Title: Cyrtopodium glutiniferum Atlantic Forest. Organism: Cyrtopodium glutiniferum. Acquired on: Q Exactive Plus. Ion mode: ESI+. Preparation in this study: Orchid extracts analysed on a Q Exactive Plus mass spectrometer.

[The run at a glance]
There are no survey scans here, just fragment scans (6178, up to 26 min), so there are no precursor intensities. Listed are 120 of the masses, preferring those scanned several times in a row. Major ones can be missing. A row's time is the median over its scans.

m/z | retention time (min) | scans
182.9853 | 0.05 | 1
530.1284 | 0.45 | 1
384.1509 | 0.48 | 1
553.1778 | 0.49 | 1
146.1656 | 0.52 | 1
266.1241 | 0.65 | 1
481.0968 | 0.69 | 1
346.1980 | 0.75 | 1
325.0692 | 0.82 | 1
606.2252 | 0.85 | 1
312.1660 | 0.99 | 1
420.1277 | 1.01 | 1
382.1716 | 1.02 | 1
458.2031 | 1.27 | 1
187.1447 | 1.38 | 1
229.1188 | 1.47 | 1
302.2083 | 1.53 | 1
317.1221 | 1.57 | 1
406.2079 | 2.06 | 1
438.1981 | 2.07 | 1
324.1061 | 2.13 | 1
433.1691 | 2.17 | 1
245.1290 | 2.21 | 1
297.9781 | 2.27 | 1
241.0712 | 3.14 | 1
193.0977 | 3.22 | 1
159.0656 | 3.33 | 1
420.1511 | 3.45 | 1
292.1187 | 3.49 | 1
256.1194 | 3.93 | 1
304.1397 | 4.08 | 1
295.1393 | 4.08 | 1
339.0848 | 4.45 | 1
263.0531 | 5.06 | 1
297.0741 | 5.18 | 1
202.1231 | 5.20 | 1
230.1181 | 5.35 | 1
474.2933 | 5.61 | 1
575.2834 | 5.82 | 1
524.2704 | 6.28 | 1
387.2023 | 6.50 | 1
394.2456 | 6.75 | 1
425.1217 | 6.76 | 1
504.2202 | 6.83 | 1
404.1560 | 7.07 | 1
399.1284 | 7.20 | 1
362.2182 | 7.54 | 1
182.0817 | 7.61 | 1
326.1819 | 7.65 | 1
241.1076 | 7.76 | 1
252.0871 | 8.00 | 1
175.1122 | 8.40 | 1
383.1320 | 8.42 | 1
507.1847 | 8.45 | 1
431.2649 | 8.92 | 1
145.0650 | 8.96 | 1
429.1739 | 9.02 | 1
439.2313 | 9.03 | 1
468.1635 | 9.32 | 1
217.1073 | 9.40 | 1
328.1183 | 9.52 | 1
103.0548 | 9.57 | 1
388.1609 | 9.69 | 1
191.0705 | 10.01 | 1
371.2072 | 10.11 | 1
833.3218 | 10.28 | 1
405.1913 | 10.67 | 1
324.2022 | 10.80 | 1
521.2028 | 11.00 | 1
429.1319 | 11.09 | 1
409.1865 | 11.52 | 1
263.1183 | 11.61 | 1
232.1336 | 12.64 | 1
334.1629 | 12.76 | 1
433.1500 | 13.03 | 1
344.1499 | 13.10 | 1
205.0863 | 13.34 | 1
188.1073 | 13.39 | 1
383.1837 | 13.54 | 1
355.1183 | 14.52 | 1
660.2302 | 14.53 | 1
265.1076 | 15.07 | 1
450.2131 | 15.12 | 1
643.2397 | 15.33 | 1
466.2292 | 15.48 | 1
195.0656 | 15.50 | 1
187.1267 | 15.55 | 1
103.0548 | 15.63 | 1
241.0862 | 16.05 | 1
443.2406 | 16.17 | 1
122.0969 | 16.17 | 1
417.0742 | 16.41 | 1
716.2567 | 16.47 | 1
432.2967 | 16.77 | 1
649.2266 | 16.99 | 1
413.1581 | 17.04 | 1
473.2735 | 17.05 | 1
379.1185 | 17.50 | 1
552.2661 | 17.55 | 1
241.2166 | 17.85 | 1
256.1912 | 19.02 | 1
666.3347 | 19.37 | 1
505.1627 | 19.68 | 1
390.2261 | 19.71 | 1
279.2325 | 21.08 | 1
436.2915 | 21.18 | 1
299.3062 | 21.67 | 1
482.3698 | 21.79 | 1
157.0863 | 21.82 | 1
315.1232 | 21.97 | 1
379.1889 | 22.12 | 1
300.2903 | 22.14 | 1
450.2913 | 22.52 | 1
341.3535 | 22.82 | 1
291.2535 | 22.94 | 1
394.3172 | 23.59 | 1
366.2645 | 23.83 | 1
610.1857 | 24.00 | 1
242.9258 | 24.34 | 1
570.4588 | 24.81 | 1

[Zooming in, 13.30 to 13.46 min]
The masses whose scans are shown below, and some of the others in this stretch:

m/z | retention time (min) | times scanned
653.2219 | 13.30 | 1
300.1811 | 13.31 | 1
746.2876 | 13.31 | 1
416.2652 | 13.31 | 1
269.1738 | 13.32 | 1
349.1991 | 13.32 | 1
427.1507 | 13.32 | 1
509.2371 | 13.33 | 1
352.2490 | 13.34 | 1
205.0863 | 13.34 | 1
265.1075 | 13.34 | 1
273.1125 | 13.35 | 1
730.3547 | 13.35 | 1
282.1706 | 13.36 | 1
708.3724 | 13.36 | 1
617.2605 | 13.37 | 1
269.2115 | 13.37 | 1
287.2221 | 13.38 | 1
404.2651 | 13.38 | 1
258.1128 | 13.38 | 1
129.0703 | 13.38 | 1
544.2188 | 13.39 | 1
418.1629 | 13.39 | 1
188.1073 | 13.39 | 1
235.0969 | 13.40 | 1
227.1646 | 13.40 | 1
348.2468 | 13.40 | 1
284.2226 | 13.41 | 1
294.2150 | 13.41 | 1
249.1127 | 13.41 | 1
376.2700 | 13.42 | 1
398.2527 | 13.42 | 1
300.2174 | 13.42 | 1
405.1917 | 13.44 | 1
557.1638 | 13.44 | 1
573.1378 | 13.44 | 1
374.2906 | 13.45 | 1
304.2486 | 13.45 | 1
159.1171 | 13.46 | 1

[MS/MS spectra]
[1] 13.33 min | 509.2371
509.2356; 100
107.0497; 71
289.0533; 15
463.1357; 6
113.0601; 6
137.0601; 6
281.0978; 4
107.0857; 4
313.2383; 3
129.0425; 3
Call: Fragments with one fitting formula: 113.0601 C6H9O2+, 107.0857 C8H11+, 107.0497 C7H7O+.

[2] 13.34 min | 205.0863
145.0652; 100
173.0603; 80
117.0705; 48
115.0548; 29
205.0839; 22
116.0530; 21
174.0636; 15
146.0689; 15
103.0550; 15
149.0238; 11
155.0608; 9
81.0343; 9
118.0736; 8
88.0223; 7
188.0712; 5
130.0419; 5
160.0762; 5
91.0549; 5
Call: Level 3: related to the [M+H-H2O]+ ion of Sinapyl alcohol, COc1cc(C=CCO)cc(OC)c1O, with +C (+12.0000 Da). (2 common, 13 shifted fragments) That gives C12H13O3+. The link is tentative.

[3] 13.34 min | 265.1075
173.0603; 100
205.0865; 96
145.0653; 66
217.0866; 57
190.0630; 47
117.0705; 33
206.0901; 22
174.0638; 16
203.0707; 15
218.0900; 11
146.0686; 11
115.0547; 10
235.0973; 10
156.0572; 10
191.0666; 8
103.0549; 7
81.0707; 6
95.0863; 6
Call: Ion formula C14H17O5+; adduct and structure open. (p = 1.00)

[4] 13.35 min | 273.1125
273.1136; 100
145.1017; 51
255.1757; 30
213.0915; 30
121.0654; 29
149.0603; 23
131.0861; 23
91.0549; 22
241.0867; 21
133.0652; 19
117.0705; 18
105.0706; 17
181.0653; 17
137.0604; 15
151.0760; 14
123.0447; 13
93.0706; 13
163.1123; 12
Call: Ion C16H17O4+, likely [M+H]+ of C16H16O4; structure open. (p = 0.84)

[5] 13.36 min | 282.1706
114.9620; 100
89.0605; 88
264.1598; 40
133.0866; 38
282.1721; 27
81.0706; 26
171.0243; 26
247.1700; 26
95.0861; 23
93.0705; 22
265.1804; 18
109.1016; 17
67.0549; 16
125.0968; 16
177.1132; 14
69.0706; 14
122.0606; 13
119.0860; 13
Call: Ion formula C15H24NO4+; adduct and structure open. (p = 1.00)

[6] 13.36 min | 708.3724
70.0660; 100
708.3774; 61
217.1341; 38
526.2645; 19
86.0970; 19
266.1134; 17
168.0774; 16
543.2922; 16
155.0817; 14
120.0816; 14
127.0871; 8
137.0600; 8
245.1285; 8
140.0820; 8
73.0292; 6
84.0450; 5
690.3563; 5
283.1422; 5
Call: Ion formula probably C36H50N7O8+. (p = 0.51)

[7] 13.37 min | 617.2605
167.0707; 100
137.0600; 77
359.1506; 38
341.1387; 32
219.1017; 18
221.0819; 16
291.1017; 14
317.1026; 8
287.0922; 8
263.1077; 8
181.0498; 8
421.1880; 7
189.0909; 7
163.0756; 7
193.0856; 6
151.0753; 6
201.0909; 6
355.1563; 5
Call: Ion C32H41O12+, likely [M+H]+ of C32H40O12; structure open. (p = 0.98)

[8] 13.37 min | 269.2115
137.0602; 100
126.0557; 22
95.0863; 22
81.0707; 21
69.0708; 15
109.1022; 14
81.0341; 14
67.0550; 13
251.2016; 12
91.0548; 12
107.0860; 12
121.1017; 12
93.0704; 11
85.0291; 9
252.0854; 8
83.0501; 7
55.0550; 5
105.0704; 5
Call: Ion formula C16H29O3+; adduct and structure open. (p = 0.97)

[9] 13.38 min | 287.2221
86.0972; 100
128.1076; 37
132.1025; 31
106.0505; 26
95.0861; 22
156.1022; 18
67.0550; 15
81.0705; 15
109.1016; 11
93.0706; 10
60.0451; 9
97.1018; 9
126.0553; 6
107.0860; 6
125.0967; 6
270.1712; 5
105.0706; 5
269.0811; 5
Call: Fragments with one fitting formula: 109.1016 C8H13+, 95.0861 C7H11+, 86.0972 C5H12N+, 81.0705 C6H9+, 67.0550 C5H7+. Commonly read as 86.0972 (leucine or isoleucine immonium), though other structures fit.

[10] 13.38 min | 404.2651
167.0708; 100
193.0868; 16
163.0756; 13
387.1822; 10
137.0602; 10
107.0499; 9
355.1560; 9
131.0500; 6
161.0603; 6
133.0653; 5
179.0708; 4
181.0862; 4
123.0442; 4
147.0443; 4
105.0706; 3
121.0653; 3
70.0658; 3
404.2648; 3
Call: Ion formula probably C20H38NO7+. This spectrum alone may not be enough to confirm it. (p = 0.75)

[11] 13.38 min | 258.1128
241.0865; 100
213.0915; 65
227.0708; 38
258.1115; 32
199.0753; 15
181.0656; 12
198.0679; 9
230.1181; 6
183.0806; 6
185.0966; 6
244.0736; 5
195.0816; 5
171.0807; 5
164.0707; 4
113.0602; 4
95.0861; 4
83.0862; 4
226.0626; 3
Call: Ion formula C15H16NO3+; adduct and structure open. (p = 0.98)

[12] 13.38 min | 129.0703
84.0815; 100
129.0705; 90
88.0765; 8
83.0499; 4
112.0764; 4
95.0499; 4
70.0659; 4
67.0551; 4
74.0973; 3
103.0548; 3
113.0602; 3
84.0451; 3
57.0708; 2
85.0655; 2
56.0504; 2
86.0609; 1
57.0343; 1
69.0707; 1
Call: No confident match or formula.

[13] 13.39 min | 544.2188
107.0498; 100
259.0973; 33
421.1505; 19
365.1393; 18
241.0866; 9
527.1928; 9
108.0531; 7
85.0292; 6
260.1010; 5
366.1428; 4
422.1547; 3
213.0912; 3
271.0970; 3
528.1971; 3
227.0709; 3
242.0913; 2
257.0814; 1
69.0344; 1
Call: Ion C28H34NO10+, likely [M+NH4]+ of C28H30O10; structure open. (p = 1.00)

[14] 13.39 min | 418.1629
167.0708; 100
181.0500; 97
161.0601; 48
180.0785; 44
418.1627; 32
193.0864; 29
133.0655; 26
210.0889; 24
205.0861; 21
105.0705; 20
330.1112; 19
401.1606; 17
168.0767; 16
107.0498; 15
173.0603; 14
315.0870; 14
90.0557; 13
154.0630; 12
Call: Fragments with one fitting formula: 107.0498 C7H7O+, 105.0705 C8H9+, 90.0557 C3H8NO2+.

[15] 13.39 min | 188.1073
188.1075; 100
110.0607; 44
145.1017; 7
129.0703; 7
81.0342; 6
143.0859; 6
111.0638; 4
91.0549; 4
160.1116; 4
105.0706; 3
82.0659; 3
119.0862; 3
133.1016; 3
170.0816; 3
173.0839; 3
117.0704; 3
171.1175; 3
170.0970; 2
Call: Ion formula C12H14NO+; adduct and structure open. (p = 0.99)

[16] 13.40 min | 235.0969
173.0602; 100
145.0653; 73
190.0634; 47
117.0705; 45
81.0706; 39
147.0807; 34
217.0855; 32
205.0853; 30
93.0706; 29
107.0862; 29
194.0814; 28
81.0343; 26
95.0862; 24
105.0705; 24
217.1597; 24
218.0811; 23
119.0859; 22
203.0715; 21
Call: Ion formula C13H15O4+; adduct and structure open. (p = 0.99)

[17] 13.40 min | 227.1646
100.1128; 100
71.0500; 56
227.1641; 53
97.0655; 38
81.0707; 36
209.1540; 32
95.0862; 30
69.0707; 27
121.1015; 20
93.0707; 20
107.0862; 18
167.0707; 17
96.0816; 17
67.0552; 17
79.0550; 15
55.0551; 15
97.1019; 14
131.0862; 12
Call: Ion C13H23O3+, likely [M+H]+ of C13H22O3; structure open. (p = 0.81)

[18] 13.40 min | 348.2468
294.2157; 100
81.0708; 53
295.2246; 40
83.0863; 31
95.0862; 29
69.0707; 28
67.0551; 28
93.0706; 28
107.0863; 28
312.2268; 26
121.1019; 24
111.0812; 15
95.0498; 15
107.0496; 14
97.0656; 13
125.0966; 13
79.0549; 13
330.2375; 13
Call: Losses from the precursor: H2O to 330.2375, 2 H2O to 312.2268, 3 H2O to 294.2157. Fragments with one fitting formula: 95.0862 C7H11+, 83.0863 C6H11+, 81.0708 C6H9+, 69.0707 C5H9+, 67.0551 C5H7+.

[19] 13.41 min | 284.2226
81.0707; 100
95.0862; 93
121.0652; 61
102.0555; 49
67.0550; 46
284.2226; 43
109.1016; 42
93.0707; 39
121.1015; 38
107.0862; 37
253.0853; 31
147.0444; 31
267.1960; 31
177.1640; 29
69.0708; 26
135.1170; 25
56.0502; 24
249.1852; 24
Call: Ion formula C16H30NO3+; adduct and structure open. (p = 1.00)

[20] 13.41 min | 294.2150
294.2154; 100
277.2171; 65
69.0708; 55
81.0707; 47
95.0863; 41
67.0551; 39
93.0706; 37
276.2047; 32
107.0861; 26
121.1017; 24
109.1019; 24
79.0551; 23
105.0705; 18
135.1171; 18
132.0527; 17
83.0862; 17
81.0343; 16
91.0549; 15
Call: Ion formula probably C18H29O3+. What was isolated is the M+1 isotope of that ion. (p = 0.87)

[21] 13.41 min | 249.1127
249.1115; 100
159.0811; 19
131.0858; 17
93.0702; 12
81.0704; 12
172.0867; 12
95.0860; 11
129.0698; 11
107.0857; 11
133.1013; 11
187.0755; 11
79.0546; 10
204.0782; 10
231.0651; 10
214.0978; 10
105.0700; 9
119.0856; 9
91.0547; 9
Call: Candidate ion formulas, none certain: C14H17O4+ 0.91. If right, neutral C14H16O4, [M+H]+. Fragments with one fitting formula: 131.0858 C10H11+, 107.0857 C8H11+, 95.0860 C7H11+, 93.0702 C7H9+, 81.0704 C6H9+.

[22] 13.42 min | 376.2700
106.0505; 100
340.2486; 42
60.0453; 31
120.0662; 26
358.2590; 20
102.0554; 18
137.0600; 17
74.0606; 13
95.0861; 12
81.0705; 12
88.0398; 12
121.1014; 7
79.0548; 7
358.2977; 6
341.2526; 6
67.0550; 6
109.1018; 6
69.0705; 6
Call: Ion C19H38NO6+, likely [M+H]+ of C19H37NO6; structure open. (p = 0.97)

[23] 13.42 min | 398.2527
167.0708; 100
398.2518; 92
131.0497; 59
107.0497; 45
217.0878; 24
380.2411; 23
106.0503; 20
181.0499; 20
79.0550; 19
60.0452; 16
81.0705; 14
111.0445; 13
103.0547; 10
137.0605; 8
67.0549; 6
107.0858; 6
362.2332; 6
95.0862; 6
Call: Comes out with scan 22, and the two masses fit one molecule, C19H37NO6, as [M+H]+ there and [M+Na]+ here. That would make the ion C19H37NNaO6+.

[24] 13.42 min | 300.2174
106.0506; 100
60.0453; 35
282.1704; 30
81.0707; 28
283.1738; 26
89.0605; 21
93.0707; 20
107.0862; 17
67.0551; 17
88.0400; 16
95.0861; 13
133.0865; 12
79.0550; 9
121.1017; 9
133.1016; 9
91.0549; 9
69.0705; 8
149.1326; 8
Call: Likely the lipid FA 13:1 amide of serine (C16H29NO4, [M+H]+). (p = 0.81)

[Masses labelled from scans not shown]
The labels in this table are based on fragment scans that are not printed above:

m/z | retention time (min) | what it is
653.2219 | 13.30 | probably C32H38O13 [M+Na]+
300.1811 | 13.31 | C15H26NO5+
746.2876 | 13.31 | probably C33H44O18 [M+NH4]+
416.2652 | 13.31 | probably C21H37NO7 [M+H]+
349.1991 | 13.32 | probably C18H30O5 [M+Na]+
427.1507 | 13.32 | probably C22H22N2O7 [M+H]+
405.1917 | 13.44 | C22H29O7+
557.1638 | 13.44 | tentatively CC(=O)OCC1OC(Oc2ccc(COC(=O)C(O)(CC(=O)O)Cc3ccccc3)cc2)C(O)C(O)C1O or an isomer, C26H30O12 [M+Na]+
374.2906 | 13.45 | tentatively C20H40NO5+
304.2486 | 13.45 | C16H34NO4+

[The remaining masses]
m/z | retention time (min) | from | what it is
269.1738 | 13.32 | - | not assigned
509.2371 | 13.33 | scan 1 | not assigned
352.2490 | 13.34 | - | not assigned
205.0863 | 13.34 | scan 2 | C12H13O3+
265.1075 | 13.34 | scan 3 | C14H17O5+
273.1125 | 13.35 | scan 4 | probably C16H16O4 [M+H]+
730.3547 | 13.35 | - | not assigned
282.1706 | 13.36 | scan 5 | C15H24NO4+
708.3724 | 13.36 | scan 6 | tentatively C36H50N7O8+
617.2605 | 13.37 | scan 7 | probably C32H40O12 [M+H]+
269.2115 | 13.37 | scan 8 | C16H29O3+
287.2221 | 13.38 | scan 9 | not assigned
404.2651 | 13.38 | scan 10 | tentatively C20H38NO7+
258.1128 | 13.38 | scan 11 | C15H16NO3+
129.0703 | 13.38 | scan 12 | not assigned
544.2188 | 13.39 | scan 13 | probably C28H30O10 [M+NH4]+
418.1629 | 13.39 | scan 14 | not assigned
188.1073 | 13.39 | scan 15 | C12H14NO+
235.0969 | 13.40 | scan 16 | C13H15O4+
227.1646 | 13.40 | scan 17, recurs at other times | probably C13H22O3 [M+H]+ (perhaps background, or a peak's tail)
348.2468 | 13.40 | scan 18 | not assigned
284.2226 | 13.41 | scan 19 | C16H30NO3+
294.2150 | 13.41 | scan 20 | perhaps an isotope peak of C18H29O3+
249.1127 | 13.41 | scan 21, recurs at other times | not assigned (perhaps background, or a peak's tail)
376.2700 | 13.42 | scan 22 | probably C19H37NO6 [M+H]+
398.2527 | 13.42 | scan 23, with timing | probably [M+Na]+ of the molecule that gives 376.2700 (C19H37NO6)
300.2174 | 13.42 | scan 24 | likely FA 13:1 amide of serine, C16H29NO4 [M+H]+
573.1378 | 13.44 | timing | probably [M+K]+ of the molecule that gives 557.1638 (C26H30O12)
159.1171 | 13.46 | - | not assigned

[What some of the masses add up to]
- At 13.42 min, 2 masses probably come from one molecule, C19H37NO6: 376.2700 [M+H]+ and 398.2527 [M+Na]+.
- At 13.44 min, 2 masses probably come from one molecule, tentatively CC(=O)OCC1OC(Oc2ccc(COC(=O)C(O)(CC(=O)O)Cc3ccccc3)cc2)C(O)C(O)C1O or an isomer (C26H30O12): 557.1638 [M+Na]+ and 573.1378 [M+K]+.